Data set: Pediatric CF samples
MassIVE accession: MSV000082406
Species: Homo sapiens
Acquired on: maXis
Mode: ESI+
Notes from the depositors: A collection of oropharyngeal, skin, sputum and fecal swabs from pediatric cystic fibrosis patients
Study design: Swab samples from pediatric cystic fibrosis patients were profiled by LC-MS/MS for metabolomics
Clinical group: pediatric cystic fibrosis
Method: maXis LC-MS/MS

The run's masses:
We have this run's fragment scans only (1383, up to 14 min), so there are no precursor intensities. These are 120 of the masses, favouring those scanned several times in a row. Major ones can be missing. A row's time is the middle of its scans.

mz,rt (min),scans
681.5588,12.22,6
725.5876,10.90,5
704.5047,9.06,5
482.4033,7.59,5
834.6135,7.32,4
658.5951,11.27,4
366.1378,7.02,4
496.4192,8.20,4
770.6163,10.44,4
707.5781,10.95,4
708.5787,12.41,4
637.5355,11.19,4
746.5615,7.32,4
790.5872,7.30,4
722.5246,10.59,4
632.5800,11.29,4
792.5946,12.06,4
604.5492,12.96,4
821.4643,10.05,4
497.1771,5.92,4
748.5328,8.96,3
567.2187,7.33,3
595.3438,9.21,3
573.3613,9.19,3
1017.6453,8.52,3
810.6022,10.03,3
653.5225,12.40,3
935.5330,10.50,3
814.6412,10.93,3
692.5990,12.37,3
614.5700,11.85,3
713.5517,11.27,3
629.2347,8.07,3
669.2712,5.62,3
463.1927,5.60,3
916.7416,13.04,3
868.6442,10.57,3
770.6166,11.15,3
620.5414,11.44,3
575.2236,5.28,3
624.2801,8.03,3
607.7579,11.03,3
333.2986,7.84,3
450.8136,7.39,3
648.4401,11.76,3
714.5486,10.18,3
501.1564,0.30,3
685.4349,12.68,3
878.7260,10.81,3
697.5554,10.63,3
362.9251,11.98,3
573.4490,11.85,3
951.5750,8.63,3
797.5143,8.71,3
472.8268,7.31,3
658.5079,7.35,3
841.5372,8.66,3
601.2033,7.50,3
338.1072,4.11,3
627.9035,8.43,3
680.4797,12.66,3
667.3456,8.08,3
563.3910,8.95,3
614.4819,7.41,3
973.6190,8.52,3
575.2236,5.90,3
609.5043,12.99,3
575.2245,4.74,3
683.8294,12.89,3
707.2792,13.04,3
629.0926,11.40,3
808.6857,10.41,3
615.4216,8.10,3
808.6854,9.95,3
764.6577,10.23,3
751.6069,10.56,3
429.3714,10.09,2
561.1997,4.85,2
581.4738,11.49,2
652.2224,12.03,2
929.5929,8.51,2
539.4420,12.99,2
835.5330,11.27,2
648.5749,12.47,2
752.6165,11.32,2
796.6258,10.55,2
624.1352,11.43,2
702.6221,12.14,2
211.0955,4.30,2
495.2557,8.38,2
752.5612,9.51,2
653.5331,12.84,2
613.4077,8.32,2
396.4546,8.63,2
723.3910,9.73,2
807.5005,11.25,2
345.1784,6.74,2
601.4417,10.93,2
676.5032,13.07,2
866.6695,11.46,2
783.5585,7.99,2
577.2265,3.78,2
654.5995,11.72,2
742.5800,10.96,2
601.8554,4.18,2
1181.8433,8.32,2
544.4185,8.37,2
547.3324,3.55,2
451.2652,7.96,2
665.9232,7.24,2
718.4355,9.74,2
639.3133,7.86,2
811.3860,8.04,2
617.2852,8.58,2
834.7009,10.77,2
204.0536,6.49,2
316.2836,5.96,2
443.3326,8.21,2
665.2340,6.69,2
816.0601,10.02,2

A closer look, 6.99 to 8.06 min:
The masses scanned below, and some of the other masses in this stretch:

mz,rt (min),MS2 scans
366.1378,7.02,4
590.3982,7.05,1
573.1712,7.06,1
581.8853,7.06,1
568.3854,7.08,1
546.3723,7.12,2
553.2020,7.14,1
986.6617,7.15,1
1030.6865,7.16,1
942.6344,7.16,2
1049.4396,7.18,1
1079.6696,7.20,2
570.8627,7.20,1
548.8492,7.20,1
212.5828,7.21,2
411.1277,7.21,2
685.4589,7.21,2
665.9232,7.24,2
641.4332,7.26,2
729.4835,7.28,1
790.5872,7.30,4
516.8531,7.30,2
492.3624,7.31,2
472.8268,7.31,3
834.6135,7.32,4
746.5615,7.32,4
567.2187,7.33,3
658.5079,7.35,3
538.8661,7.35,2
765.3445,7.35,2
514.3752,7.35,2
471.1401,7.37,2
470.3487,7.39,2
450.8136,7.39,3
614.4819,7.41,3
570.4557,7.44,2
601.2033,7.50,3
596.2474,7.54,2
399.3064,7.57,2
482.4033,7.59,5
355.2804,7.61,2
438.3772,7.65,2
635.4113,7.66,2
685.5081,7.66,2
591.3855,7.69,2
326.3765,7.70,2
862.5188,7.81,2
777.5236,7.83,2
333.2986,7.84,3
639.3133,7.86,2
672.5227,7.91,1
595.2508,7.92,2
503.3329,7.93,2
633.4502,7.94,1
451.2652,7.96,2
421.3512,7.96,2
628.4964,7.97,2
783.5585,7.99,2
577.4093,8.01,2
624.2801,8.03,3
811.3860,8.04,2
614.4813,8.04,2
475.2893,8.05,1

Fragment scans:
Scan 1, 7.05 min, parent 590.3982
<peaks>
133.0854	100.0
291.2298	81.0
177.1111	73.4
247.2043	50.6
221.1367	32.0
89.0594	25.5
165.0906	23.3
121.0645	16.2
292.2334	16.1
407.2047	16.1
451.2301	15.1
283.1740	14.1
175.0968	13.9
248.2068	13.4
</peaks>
Small ions: 121.0645 C8H9O+, 89.0594 C4H9O2+. Formula: undetermined. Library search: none.

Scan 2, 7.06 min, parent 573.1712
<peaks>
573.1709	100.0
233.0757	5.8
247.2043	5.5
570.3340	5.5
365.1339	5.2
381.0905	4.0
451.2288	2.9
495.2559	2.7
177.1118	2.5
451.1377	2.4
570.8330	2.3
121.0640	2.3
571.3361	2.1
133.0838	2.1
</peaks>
Best ion formula, uncertain: C30H30NaO10+. This scan alone may not settle the call.

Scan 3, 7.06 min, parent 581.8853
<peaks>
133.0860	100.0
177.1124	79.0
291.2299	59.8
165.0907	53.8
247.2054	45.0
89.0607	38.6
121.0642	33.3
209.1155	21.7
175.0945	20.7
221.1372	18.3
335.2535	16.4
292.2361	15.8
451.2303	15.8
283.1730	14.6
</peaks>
Small ions: 133.0860 C6H13O3+. Formula: undetermined. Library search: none.

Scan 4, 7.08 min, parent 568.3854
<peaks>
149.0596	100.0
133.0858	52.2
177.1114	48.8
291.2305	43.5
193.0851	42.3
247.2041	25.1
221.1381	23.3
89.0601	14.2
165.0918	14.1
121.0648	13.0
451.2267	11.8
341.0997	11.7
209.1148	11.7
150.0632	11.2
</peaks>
Small ions: 133.0858 C6H13O3+, 121.0648 C8H9O+, 89.0601 C4H9O2+. Formula: undetermined. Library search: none.

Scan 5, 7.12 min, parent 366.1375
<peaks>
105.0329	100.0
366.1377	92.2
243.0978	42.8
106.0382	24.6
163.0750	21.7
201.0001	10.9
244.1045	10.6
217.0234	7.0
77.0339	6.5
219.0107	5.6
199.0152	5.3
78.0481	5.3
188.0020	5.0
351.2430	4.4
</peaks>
Best ion formula, uncertain: C14H24NO10+. Possibly formed in the source. Estimated probability 0.73.
Fragment ions: 105.0329 = C7H5O+ | 163.0750 = C10H11O2+ | 366.1377 = C14H24NO10+ precursor

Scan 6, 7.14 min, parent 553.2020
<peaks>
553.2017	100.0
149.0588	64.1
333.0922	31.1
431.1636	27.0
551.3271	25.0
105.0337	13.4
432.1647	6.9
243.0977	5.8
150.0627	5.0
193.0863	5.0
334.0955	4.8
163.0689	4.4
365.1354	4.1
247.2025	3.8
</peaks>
Best ion formula, uncertain: C28H34NaO10+. This scan alone may not settle the call. Estimated probability 0.80.
Fragment ions: 105.0337 = C7H5O+ | 149.0588 = C9H9O2+ | 193.0863 = C11H13O3+ | 243.0977 = C13H16NaO3+ | 333.0922 = C15H18NaO7+ | 553.2017 = C28H34NaO10+ precursor

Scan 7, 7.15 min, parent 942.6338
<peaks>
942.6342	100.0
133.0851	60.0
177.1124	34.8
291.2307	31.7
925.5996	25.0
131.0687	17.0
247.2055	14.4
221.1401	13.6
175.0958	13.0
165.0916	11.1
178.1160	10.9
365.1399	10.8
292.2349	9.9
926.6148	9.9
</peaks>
Best ion formula, uncertain: C47H92NO17+. Estimated probability 0.51.
Fragment ions: 133.0851 = C6H13O3+ | 175.0958 = C8H15O4+ | 177.1124 = C8H17O4+ | 221.1401 = C13H19NO2+• | 247.2055 = C17H27O+ | 291.2307 = C19H31O2+ | 365.1399 = C25H19NO2+• | 942.6342 = C47H92NO17+ precursor

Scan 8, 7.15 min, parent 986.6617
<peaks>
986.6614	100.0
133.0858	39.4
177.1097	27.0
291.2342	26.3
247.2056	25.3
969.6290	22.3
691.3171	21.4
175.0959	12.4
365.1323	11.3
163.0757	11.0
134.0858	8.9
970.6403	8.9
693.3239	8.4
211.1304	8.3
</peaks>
Best ion formula, uncertain: C49H96NO18+. Estimated probability 0.55.
Possible structures for C49H92O18 [M+NH4]+ (probability): CCCCCCCCCc1ccc(OCCOCCOCCOCCOCCOCCOCCOCCOCCOCCOCCOCCOCCOCCOCCOCCOCCO)cc1: 27% | none of these: 73%
Fragment ions: 133.0858 = C6H13O3+ | 163.0757 = C10H11O2+ | 175.0959 = C8H15O4+ | 247.2056 = C17H27O+ | 365.1323 = C29H17+ | 969.6290 = C49H93O18+ (NH3 lost) | 986.6614 = C49H96NO18+ precursor

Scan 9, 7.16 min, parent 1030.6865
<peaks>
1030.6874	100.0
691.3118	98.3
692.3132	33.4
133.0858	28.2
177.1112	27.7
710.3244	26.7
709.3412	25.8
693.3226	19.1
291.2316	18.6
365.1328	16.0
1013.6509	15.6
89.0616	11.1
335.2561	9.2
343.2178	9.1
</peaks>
Best ion formula, uncertain: C51H100NO19+.

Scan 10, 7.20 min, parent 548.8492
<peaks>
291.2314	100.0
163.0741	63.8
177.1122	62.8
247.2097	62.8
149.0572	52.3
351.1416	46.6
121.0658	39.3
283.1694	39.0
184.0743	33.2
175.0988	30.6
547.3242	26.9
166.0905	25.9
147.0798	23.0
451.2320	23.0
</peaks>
Formula: undetermined. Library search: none.

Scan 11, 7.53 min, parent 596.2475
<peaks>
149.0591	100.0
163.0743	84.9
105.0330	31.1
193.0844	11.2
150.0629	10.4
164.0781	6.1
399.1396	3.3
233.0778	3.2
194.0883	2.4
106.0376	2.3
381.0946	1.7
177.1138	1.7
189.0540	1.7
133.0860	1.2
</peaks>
Ion C32H38NO10+, likely [M+NH4]+ of C32H34O10; structure open. Estimated probability 0.90.
Fragment ions: 105.0330 = C7H5O+ | 149.0591 = C9H9O2+ | 163.0743 = C10H11O2+ | 193.0844 = C11H13O3+

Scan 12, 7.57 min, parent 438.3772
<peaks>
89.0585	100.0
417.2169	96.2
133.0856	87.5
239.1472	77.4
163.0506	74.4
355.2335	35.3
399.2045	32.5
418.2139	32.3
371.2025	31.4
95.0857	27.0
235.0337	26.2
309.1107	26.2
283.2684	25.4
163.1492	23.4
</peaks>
Best ion formula, uncertain: C23H52NO6+. Some main peaks are unassigned, so the spectrum may be mixed.

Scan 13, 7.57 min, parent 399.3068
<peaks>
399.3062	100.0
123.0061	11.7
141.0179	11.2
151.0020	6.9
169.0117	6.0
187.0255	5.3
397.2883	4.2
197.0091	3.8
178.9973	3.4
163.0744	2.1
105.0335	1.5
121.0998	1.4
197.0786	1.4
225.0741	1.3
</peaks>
Best ion formula, uncertain: C21H44NaO5+. This ion alone may not settle the call.

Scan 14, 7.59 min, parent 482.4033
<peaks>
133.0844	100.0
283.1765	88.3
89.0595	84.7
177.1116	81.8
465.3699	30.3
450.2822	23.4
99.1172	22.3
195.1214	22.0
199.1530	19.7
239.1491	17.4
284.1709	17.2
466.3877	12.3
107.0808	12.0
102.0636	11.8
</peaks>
The ion is C25H56NO7+. This scan alone may not settle the call.

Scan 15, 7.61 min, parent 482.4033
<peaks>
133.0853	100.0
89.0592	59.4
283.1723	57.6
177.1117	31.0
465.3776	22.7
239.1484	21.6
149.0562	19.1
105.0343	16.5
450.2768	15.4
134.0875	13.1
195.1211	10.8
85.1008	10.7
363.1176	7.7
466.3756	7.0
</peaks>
Ion C25H56NO7+, likely [M+NH4]+ of C25H52O7; structure open. Estimated probability 0.91.
Fragment ions: 85.1008 = C6H13+ | 195.1211 = C8H19O5+ | 239.1484 = C10H23O6+ | 465.3776 = C25H53O7+ (NH3 lost)

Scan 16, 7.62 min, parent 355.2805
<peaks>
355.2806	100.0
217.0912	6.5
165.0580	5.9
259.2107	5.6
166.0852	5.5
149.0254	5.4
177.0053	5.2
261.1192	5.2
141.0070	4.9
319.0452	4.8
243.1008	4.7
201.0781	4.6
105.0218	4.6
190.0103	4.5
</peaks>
Best ion formula, uncertain: C19H40NaO4+. This ion alone may not settle the call.

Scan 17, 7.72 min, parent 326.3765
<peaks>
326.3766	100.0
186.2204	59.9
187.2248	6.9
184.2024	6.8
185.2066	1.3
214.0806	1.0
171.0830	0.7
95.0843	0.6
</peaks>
[M]+ of C22H48N; a weak lead is Didecyl-dimethylammonium, CCCCCCCCCC[N+](C)(C)CCCCCCCCCC or something close to it. Estimated probability 0.57. Likely class: Organonitrogen compounds. This scan alone may not settle the call.
Fragment ions: 186.2204 = C12H28N+ | 326.3766 = C22H48N+ precursor

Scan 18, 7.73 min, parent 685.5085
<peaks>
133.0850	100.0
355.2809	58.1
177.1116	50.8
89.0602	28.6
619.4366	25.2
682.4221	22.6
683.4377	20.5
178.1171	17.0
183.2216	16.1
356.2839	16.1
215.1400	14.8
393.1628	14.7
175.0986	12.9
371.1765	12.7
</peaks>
Best ion formula, uncertain: C35H73O12+.

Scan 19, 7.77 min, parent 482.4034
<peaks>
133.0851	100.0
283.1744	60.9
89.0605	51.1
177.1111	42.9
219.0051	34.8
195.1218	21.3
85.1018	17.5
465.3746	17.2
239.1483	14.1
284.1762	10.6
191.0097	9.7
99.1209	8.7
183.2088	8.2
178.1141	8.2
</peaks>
Ion C25H56NO7+, likely [M+NH4]+ of C25H52O7; structure open. Estimated probability 0.87. Likely class: Organooxygen compounds. This scan alone may not settle the call.
Possible structures for C25H52O7 [M+NH4]+ (probability): CCCCCCCCCCCCCOCCOCCOCCOCCOCCOCCO: 25% | CCCCCCCCCCCC(C)OCCOCCOCCOCCOCCOCCO (in silico): 5% | none of these: 70%
Fragment ions: 85.1018 = C6H13+ | 195.1218 = C8H19O5+ | 239.1483 = C10H23O6+ | 283.1744 = C12H27O7+

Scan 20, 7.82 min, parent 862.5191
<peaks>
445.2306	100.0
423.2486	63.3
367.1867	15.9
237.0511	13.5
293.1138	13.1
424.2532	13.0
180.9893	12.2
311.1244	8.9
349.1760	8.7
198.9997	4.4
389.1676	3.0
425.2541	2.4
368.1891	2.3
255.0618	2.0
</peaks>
Best ion formula, uncertain: C40H82NO14P2+. This ion alone may not settle the call. Estimated probability 0.65.
Fragment ions: 180.9893 = C4H6O6P+ | 198.9997 = C4H8O7P+ | 237.0511 = C8H14O6P+ | 293.1138 = C12H22O6P+ | 311.1244 = C12H24O7P+ | 349.1760 = C16H30O6P+ | 367.1867 = C16H32O7P+ | 423.2486 = C20H40O7P+ | 445.2306 = C21H35NO9+•

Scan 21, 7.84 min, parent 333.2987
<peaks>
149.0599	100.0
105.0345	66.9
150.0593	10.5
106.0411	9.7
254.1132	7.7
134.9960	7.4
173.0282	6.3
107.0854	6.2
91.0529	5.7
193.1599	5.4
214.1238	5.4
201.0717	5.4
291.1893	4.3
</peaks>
Best ion formula, uncertain: C19H41O4+. This scan alone may not settle the call.

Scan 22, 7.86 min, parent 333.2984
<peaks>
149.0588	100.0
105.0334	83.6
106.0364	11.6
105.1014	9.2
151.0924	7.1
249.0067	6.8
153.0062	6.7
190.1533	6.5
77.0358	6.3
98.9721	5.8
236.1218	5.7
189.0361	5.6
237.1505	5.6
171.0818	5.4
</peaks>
Best ion formula, uncertain: C19H41O4+. This scan alone may not settle the call.

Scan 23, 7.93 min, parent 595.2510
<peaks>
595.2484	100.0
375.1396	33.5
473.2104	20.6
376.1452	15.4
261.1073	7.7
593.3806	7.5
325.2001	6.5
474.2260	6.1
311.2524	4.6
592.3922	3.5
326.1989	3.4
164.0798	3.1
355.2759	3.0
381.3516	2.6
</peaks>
Best ion formula, uncertain: C31H40NaO10+. This scan alone may not settle the call.

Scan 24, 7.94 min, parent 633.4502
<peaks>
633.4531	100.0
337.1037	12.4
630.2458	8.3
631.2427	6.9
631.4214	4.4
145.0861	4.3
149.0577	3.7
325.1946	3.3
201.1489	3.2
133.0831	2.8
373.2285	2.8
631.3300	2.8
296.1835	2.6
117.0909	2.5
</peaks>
Small ions: 145.0861 C7H13O3+, 117.0909 C6H13O2+. Formula: undetermined. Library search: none.

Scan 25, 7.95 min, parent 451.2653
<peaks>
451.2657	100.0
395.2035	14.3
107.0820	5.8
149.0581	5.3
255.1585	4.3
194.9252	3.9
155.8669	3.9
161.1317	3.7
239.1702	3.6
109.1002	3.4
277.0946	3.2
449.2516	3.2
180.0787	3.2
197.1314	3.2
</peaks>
Mass differences fit C4H8 to 395.2035. Small ions: 161.1317 C12H17+, 109.1002 C8H13+. Formula: undetermined. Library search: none.

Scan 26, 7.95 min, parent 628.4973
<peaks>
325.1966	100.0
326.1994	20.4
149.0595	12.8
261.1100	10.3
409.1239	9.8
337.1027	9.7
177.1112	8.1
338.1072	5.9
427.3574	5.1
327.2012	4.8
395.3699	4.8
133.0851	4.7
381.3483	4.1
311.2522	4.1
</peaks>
Best ion formula, uncertain: C32H70NO10+.

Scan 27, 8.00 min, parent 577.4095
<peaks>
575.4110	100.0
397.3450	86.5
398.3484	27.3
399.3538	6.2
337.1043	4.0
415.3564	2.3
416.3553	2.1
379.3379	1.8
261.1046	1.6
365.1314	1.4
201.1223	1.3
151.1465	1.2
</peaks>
Best ion formula, uncertain: C34H57O7+. This scan alone may not settle the call. Some main peaks are unassigned, so the spectrum may be mixed.

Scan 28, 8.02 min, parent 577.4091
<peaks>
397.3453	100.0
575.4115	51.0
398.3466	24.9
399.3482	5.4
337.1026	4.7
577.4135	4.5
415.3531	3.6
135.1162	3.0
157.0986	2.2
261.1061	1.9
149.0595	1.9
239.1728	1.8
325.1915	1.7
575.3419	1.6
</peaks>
Best ion formula, uncertain: C34H57O7+. This scan alone may not settle the call. Estimated probability 0.70.
Possible structures for C34H56O7 [M+H]+ (probability): CC(C)C(C)CCC(C)C1CCC2C3CC=C4CC(OC5OC(CO)C(O)C(O)C5O)CCC4(C)C3C(=O)CC12C: 11% | CC1CCC2(CC3CC4C5CCC6CC(OC7OC(CO)C(O)C(O)C7O)CCC6(C)C5CCC4(C)C3C2C)OC1: 7% | none of these: 82%
Fragment ions: 397.3453 = C28H45O+

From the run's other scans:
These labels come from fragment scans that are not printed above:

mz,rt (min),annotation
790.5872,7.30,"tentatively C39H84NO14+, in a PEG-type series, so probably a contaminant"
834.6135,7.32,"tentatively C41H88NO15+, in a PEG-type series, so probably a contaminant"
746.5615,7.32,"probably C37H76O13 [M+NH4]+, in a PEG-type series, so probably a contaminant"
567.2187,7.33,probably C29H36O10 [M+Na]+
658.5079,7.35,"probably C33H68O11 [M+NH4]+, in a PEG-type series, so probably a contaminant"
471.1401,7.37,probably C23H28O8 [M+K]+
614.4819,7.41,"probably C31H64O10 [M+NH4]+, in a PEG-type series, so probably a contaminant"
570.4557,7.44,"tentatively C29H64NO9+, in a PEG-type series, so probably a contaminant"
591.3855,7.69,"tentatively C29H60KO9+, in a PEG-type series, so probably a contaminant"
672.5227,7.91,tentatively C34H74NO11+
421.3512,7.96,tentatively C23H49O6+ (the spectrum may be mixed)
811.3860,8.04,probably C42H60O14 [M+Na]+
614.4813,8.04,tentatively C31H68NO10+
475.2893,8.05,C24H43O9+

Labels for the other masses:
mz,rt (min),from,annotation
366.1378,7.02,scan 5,tentatively C14H24NO10+
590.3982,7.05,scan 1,unassigned
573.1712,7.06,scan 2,tentatively C30H30NaO10+
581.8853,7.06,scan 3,unassigned
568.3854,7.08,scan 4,unassigned
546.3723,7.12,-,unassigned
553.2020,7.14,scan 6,tentatively C28H34NaO10+
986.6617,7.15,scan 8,tentatively C49H96NO18+
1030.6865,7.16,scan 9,tentatively C51H100NO19+
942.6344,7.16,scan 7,tentatively C47H92NO17+
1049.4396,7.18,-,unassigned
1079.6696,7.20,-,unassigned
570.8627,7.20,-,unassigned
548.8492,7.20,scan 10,unassigned
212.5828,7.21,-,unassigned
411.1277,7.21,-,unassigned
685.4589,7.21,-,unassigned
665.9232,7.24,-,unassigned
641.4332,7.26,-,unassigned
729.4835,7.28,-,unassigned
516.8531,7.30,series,"probably an ethoxylated polymer, one of a series 44.026 Da apart in neutral mass"
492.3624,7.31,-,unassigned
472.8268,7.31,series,"probably an ethoxylated polymer, one of a series 44.026 Da apart in neutral mass"
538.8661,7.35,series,"probably an ethoxylated polymer, one of a series 44.026 Da apart in neutral mass"
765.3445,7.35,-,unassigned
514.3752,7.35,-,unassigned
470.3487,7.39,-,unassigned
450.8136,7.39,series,"probably an ethoxylated polymer, one of a series 44.026 Da apart in neutral mass"
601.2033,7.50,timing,probably [M+Na]+ of the molecule that gives 596.2474 (C32H34O10)
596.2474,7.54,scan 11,probably C32H34O10 [M+NH4]+
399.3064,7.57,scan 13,tentatively C21H44NaO5+
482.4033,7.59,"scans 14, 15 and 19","probably C25H52O7 [M+NH4]+, in a PEG-type series, so probably a contaminant"
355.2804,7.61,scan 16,tentatively C19H40NaO4+
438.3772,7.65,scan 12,"tentatively C23H52NO6+ (the spectrum may be mixed), in a PEG-type series, so probably a contaminant"
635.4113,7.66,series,"probably an ethoxylated polymer, one of a series 44.026 Da apart in neutral mass"
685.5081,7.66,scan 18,tentatively C35H73O12+
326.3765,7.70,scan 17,"tentatively Didecyl-dimethylammonium or an isomer, C22H48N [M]+, usually a lab contaminant"
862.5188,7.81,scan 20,tentatively C40H82NO14P2+
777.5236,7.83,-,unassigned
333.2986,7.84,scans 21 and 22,tentatively C19H41O4+
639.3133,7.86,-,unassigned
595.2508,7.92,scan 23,tentatively C31H40NaO10+
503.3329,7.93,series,"probably an ethoxylated polymer, one of a series 44.026 Da apart in neutral mass"
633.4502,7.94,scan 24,unassigned
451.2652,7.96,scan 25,unassigned
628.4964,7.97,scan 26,tentatively C32H70NO10+
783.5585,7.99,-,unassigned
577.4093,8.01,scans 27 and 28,tentatively C34H57O7+ (the spectrum may be mixed)
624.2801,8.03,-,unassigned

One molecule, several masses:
- At 7.54 min, 2 masses probably come from one molecule, C32H34O10: 596.2474 [M+NH4]+ and 601.2033 [M+Na]+.